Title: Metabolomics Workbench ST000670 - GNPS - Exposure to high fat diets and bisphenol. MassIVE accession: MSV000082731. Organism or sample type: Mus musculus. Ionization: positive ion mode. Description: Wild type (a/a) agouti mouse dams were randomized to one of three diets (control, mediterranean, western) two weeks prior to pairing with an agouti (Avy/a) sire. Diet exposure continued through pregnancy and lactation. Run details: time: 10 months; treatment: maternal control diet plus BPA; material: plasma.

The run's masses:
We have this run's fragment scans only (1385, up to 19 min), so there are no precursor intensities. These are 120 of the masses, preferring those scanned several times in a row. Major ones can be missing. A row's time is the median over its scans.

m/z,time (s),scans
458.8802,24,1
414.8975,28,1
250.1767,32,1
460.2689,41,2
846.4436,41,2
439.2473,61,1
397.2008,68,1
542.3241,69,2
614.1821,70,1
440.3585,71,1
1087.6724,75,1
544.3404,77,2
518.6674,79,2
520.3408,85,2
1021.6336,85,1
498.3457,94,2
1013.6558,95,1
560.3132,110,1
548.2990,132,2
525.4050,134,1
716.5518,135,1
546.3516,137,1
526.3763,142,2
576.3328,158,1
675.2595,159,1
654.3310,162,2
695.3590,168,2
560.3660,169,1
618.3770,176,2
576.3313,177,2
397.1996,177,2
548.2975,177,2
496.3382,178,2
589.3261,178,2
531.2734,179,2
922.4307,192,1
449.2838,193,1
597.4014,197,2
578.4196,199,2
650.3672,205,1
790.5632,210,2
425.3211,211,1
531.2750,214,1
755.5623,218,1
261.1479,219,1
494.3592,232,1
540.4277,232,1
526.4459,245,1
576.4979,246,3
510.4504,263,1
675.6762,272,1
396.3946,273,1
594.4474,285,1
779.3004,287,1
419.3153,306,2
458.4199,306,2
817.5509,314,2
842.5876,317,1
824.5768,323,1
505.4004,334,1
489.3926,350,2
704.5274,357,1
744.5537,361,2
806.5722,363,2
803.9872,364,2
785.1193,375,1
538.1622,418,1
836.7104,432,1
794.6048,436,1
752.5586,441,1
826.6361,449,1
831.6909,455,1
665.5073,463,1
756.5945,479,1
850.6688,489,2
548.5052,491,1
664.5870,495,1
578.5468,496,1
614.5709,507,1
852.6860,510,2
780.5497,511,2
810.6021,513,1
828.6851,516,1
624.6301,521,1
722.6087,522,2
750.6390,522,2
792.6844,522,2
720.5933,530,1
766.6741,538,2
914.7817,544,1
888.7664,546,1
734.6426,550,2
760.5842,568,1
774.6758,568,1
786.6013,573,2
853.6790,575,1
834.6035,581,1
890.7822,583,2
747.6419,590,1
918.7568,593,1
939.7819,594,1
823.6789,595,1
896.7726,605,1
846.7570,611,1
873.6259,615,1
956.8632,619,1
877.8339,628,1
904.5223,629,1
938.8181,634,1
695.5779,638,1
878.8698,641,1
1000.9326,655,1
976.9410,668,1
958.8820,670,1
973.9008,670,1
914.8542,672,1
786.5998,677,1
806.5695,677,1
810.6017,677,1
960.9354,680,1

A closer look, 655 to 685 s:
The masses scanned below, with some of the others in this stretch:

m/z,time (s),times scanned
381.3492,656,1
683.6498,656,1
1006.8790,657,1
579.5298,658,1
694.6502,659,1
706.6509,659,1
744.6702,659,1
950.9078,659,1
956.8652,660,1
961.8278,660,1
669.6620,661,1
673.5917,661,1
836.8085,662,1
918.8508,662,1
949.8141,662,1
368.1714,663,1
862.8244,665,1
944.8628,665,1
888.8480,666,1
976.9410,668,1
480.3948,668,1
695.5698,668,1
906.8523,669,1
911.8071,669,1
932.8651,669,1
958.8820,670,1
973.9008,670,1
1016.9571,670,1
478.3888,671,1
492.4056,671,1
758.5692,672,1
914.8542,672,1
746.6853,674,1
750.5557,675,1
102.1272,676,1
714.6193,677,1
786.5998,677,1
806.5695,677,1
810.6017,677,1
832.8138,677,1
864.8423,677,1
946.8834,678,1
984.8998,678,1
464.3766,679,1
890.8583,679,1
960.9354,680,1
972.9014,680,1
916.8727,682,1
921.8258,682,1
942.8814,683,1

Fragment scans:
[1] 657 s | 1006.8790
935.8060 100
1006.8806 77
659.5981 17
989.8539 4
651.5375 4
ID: Best ion formula, uncertain: C65H116NO6+.
Annotated peaks: 1006.8806: C65H116NO6+ (precursor); 935.8060: C61H107O6+ (C4H9N lost); 659.5981: C43H79O4+

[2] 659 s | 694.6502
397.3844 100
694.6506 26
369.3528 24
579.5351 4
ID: Ion formula C47H84NO2+; adduct and structure open. Confidence 1.00. Class: Steroids and steroid derivatives.
Annotated peaks: 694.6506: C47H84NO2+ (precursor); 397.3844: C29H49+; 369.3528: C27H45+

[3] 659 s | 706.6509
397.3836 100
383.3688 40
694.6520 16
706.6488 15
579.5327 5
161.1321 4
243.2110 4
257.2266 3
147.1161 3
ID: Likely formula C48H80O2 ([M+NH4]+, ion C48H84NO2+). Confidence 0.99. Class: Steroids and steroid derivatives.
Annotated peaks: 706.6488: C48H84NO2+ (precursor); 397.3836: C29H49+; 383.3688: C28H47+; 161.1321: C12H17+
Chance of each structure for C48H80O2 [M+NH4]+: CCCCCC=CCC=CCC=CCC=CCCCC(=O)OC1CCC2(C)C(CCC3C2CCC2(C)C(C(C)CCC(C)C(C)C)CCC32)C1, p=19%; SE 29:1/19:3, CCC=CCC=CCC=CCCCCCCCCC(=O)OC1CCC2(C)C(=CCC3C2CCC2(C)C(C(C)CCC(CC)C(C)C)CCC32)C1, p=16%; not listed, p=65%

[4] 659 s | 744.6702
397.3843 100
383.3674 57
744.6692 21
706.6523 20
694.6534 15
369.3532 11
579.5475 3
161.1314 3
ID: Best ion formula, uncertain: C51H86NO2+. Confidence 0.88. Class: Steroids and steroid derivatives.
Annotated peaks: 744.6692: C51H86NO2+ (precursor); 706.6523: C48H84NO2+ (C3H2 lost); 694.6534: C47H84NO2+ (C4H2 lost); 397.3843: C29H49+; 383.3674: C28H47+; 369.3532: C27H45+

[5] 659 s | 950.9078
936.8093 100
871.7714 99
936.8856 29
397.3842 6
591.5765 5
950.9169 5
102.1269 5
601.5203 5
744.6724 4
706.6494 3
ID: Best ion formula, uncertain: C60H118NO6+. The selected precursor is its M+2 isotope peak.

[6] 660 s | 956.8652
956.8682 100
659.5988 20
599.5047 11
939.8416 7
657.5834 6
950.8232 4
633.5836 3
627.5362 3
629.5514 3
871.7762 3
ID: [M+NH4]+ of TG 58:4, C61H110O6 (rule-based lipid annotation).
Annotated peaks: 956.8682: C61H114NO6+ (precursor); 939.8416: C61H111O6+ (NH3 lost); 871.7762: C56H103O6+ (C5H11N lost); 659.5988: C43H79O4+; 657.5834: C43H77O4+; 633.5836: C41H77O4+; 629.5514: C41H73O4+; 627.5362: C41H71O4+; 599.5047: C39H67O4+

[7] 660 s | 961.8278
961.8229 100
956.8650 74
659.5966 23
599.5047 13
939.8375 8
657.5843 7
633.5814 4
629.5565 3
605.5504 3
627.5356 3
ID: Appears at about the same time as scan 6, and together they fit one molecule, C61H110O6, as [M+NH4]+ there and [M+Na]+ here. That would make the ion C61H110NaO6+.

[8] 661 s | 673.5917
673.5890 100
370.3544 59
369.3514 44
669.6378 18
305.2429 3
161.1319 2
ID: Best ion formula, uncertain: C47H77O2+.

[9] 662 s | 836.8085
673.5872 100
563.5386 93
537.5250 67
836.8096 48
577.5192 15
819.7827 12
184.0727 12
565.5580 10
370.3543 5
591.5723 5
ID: Ion formula C53H106NO5+; adduct and structure open. Confidence 0.99. Class: Glycerolipids.
Annotated peaks: 836.8096: C53H106NO5+ (precursor); 819.7827: C53H103O5+ (NH3 lost); 591.5723: C39H75O3+; 565.5580: C37H73O3+; 563.5386: C37H71O3+; 537.5250: C35H69O3+

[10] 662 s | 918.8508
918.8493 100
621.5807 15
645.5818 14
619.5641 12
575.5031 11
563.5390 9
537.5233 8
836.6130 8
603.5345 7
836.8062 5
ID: Ion formula C58H112NO6+; adduct and structure open. Confidence 0.98.
Annotated peaks: 918.8493: C58H112NO6+ (precursor); 836.8062: C53H106NO5+ (C5H6O lost); 645.5818: C42H77O4+; 621.5807: C40H77O4+; 619.5641: C40H75O4+; 603.5345: C39H71O4+; 575.5031: C37H67O4+; 563.5390: C37H71O3+; 537.5233: C35H69O3+

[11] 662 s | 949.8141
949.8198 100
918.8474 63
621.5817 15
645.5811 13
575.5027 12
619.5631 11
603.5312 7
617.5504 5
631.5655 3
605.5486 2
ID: Best ion formula, uncertain: C60H110NaO6+. Another ion of the same compound would help confirm this.

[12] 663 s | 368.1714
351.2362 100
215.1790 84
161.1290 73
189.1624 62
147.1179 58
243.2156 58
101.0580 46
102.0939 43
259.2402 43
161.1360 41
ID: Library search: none. No confident formula. Small ions: 147.1179 C11H15+.

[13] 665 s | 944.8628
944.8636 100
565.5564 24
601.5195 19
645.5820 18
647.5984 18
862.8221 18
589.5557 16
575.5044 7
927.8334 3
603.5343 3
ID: Ion formula C60H114NO6+; adduct and structure open. Confidence 0.99. Class: Glycerolipids.
Annotated peaks: 944.8636: C60H114NO6+ (precursor); 927.8334: C60H111O6+ (NH3 lost); 862.8221: C55H108NO5+ (C5H6O lost); 647.5984: C42H79O4+; 645.5820: C42H77O4+; 603.5343: C39H71O4+; 601.5195: C39H69O4+; 589.5557: C39H73O3+; 575.5044: C37H67O4+; 565.5564: C37H73O3+

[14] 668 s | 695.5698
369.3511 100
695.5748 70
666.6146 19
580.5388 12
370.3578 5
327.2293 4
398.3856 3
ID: Best ion formula, uncertain: C47H76NaO2+. Another ion of the same compound would help confirm this. Confidence 0.53.

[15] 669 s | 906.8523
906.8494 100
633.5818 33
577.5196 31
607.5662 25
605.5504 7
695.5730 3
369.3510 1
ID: Lipid: TG 54:1 (C57H108O6, [M+NH4]+).
Annotated peaks: 906.8494: C57H112NO6+ (precursor); 633.5818: C41H77O4+; 607.5662: C39H75O4+; 605.5504: C39H73O4+; 577.5196: C37H69O4+; 369.3510: C27H45+

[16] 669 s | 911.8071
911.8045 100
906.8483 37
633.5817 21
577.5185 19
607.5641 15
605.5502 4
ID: Appears at about the same time as scan 15, and together they fit one molecule, C57H108O6, as [M+NH4]+ there and [M+Na]+ here. So this ion is probably C57H108NaO6+.

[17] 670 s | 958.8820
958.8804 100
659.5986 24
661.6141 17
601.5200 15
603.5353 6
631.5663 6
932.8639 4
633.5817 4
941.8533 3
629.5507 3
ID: [M+NH4]+ of TG 58:3, C61H112O6 (rule-based lipid annotation).
Annotated peaks: 958.8804: C61H116NO6+ (precursor); 941.8533: C61H113O6+ (NH3 lost); 932.8639: C59H114NO6+ (C2H2 lost); 661.6141: C43H81O4+; 659.5986: C43H79O4+; 633.5817: C41H77O4+; 631.5663: C41H75O4+; 629.5507: C41H73O4+; 603.5353: C39H71O4+; 601.5200: C39H69O4+

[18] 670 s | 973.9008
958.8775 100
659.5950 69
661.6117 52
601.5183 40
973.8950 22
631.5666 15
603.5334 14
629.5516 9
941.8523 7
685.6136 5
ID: Best ion formula, uncertain: C61H117N2O6+. Another ion of the same compound would help confirm this. Confidence 0.62.
Annotated peaks: 973.8950: C61H117N2O6+ (precursor); 631.5666: C41H75O4+; 629.5516: C41H73O4+

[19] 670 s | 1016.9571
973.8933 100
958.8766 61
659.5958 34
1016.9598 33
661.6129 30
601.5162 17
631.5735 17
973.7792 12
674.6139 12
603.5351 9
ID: Best ion formula, uncertain: C65H126NO6+.

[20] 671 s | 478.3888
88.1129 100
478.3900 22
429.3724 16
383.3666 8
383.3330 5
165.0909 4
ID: Best ion formula, uncertain: C29H52NO4+. This scan alone may not settle the call. Confidence 0.84.
Annotated peaks: 478.3900: C29H52NO4+ (precursor); 383.3666: C28H47+ (CH5NO4 lost); 383.3330: C27H43O+; 88.1129: C5H14N+

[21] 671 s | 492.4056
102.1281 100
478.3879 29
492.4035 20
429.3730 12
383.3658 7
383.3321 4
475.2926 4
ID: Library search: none. Tentative formulas, best first: C30H54NO4+ 0.85. The first would be C30H53NO4 as [M+H]+. If C30H54NO4+: assigned product ions: 478.3879 C29H52NO4+, 429.3730 C29H49O2+, 383.3658 C28H47+, 102.1281 C6H16N+.

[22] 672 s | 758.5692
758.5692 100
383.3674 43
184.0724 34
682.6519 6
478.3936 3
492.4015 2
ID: PC 34:2, C42H80NO8P, [M+H]+; phosphatidylcholine by its class-specific fragments.
Annotated peaks: 758.5692: C42H81NO8P+ (precursor); 383.3674: C28H47+; 184.0724: C5H15NO4P+

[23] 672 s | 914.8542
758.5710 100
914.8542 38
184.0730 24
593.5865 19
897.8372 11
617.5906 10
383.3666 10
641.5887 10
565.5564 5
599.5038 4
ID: Best ion formula, uncertain: C59H112NO5+.

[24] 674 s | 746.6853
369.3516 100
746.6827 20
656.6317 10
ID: Fragments are those of a cholesteryl ester. Mass fits CE 24:4, C51H84O2, as [M+NH4]+.
Annotated peaks: 746.6827: C51H88NO2+ (precursor); 656.6317: C44H82NO2+ (C7H6 lost); 369.3516: C27H45+

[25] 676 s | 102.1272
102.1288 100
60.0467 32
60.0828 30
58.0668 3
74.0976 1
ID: Best ion formula, uncertain: C6H16N+.

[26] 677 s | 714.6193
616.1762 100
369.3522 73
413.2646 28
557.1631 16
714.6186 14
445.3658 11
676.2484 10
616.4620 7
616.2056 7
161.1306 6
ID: CE 22:6, C49H76O2, [M+NH4]+; cholesteryl ester by its class-specific fragments.
Annotated peaks: 714.6186: C49H80NO2+ (precursor); 369.3522: C27H45+

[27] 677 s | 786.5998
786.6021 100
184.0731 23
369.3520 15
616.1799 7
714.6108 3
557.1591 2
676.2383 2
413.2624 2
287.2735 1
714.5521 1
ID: PC 36:2, C44H84NO8P, [M+H]+; phosphatidylcholine by its class-specific fragments.
Annotated peaks: 786.6021: C44H85NO8P+ (precursor); 714.6108: C42H85NO5P+ (C2O3 lost); 369.3520: C27H45+; 287.2735: C21H35+; 184.0731: C5H15NO4P+

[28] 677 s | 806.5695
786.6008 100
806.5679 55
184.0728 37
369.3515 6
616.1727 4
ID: Best ion formula, uncertain: C46H81NO8P+. Much of the strong signal is not assigned to this ion.

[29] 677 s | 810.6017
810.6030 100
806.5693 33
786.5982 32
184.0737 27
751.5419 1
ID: Lipid: PC 38:4 (C46H84NO8P, [M+H]+).
Annotated peaks: 810.6030: C46H85NO8P+ (precursor); 184.0737: C5H15NO4P+

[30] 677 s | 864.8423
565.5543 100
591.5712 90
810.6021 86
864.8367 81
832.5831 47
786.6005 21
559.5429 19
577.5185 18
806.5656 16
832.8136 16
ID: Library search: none. No confident formula. Mass differences fit CH4O to 832.8136.

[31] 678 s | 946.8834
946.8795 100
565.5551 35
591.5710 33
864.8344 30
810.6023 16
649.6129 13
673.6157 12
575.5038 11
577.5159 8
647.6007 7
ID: Ion formula C60H116NO6+; adduct and structure open. Confidence 0.99. Class: Glycerolipids.
Annotated peaks: 946.8795: C60H116NO6+ (precursor); 864.8344: C55H110NO5+ (C5H6O lost); 673.6157: C44H81O4+; 649.6129: C42H81O4+; 647.6007: C42H79O4+; 591.5710: C39H75O3+; 577.5159: C37H69O4+; 575.5038: C37H67O4+; 565.5551: C37H73O3+

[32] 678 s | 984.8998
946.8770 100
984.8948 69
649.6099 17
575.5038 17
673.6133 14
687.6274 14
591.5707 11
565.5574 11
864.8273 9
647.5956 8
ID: Ion formula C63H118NO6+; adduct and structure open. Confidence 0.99. Class: Glycerolipids.
Annotated peaks: 984.8948: C63H118NO6+ (precursor); 946.8770: C60H116NO6+ (C3H2 lost); 864.8273: C62H106N+; 687.6274: C45H83O4+; 673.6133: C44H81O4+; 649.6099: C42H81O4+; 647.5956: C42H79O4+; 591.5707: C39H75O3+; 575.5038: C37H67O4+; 565.5574: C37H73O3+

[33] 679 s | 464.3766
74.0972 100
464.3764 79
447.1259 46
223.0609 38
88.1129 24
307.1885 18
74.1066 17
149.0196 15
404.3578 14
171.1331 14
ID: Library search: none. No confident formula. Small ions: 88.1129 C5H14N+, 74.0972 C4H12N+.

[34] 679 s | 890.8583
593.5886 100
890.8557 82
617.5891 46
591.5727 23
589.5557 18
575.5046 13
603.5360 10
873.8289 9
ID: Best ion formula, uncertain: C57H112NO5+.
Annotated peaks: 890.8557: C57H112NO5+ (precursor); 873.8289: C57H109O5+ (NH3 lost); 617.5891: C41H77O3+; 593.5886: C39H77O3+; 591.5727: C39H75O3+; 589.5557: C39H73O3+

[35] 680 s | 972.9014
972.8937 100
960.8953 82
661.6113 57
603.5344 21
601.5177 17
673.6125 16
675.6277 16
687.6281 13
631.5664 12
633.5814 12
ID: Best ion formula, uncertain: C62H118NO6+. Confidence 0.78. Class: Glycerolipids.
Annotated peaks: 972.8937: C62H118NO6+ (precursor); 687.6281: C45H83O4+; 675.6277: C44H83O4+; 673.6125: C44H81O4+; 661.6113: C43H81O4+; 633.5814: C41H77O4+; 631.5664: C41H75O4+; 603.5344: C39H71O4+; 601.5177: C39H69O4+

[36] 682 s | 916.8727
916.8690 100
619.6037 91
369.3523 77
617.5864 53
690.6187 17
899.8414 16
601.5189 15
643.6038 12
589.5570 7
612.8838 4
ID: Best ion formula, uncertain: C59H114NO5+.
Annotated peaks: 916.8690: C59H114NO5+ (precursor); 899.8414: C59H111O5+ (NH3 lost); 690.6187: C44H82O5+•; 643.6038: C43H79O3+; 619.6037: C41H79O3+; 617.5864: C41H77O3+; 589.5570: C39H73O3+; 369.3523: C27H45+

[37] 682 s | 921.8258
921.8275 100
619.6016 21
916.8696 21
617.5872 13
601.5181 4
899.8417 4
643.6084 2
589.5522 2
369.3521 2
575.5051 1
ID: Best ion formula, uncertain: C59H110NaO5+.
Annotated peaks: 921.8275: C59H110NaO5+ (precursor); 575.5051: C37H67O4+; 369.3521: C27H45+

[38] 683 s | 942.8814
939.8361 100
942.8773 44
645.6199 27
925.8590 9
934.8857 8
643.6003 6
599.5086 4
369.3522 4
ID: Ion formula C61H116NO5+; adduct and structure open. Much of the strong signal is not assigned to this ion.

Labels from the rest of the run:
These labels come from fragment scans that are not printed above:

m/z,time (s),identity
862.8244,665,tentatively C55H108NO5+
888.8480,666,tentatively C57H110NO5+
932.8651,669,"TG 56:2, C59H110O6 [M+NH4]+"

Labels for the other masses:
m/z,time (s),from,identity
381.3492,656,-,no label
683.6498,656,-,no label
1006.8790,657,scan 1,tentatively C65H116NO6+
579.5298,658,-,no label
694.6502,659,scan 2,C47H84NO2+
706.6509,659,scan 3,probably C48H80O2 [M+NH4]+
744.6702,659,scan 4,tentatively C51H86NO2+
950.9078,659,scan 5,perhaps an isotope peak of C60H118NO6+
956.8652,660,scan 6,"TG 58:4, C61H110O6 [M+NH4]+"
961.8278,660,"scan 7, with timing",probably [M+Na]+ of the molecule that gives 956.8652 (TG 58:4)
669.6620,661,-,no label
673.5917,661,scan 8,tentatively C47H77O2+
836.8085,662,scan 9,C53H106NO5+
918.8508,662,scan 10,C58H112NO6+
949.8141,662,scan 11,tentatively C60H110NaO6+
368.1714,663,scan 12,no label
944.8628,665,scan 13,C60H114NO6+
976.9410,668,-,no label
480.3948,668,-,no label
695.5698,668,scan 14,tentatively C47H76NaO2+
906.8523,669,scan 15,"TG 54:1, C57H108O6 [M+NH4]+"
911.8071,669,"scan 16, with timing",probably [M+Na]+ of the molecule that gives 906.8523 (TG 54:1)
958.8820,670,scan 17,"TG 58:3, C61H112O6 [M+NH4]+"
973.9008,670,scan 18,tentatively C61H117N2O6+
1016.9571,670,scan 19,tentatively C65H126NO6+
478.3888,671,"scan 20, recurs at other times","tentatively C29H52NO4+ (perhaps background, or a peak's tail)"
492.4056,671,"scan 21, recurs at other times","no label (perhaps background, or a peak's tail)"
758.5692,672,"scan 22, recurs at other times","PC 34:2, C42H80NO8P [M+H]+ (perhaps background, or a peak's tail)"
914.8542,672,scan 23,tentatively C59H112NO5+
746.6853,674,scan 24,"CE 24:4, C51H84O2 [M+NH4]+"
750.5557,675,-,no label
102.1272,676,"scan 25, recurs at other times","tentatively C6H16N+ (perhaps background, or a peak's tail)"
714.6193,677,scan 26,"CE 22:6, C49H76O2 [M+NH4]+"
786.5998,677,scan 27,"PC 36:2, C44H84NO8P [M+H]+"
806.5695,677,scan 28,tentatively C46H81NO8P+ (the spectrum may be mixed)
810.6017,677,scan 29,"PC 38:4, C46H84NO8P [M+H]+"
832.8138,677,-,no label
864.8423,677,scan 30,no label
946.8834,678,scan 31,C60H116NO6+
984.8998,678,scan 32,C63H118NO6+
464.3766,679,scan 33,no label
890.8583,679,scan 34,tentatively C57H112NO5+
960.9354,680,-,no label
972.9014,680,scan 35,tentatively C62H118NO6+
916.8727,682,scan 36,tentatively C59H114NO5+
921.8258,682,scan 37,tentatively C59H110NaO5+
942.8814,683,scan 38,probably C61H116NO5+ (the spectrum may be mixed)

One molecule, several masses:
- At 660 s, 2 masses probably come from one molecule, TG 58:4 (C61H110O6): 956.8652 [M+NH4]+ and 961.8278 [M+Na]+.
- At 669 s, 2 masses probably come from one molecule, TG 54:1 (C57H108O6): 906.8523 [M+NH4]+ and 911.8071 [M+Na]+.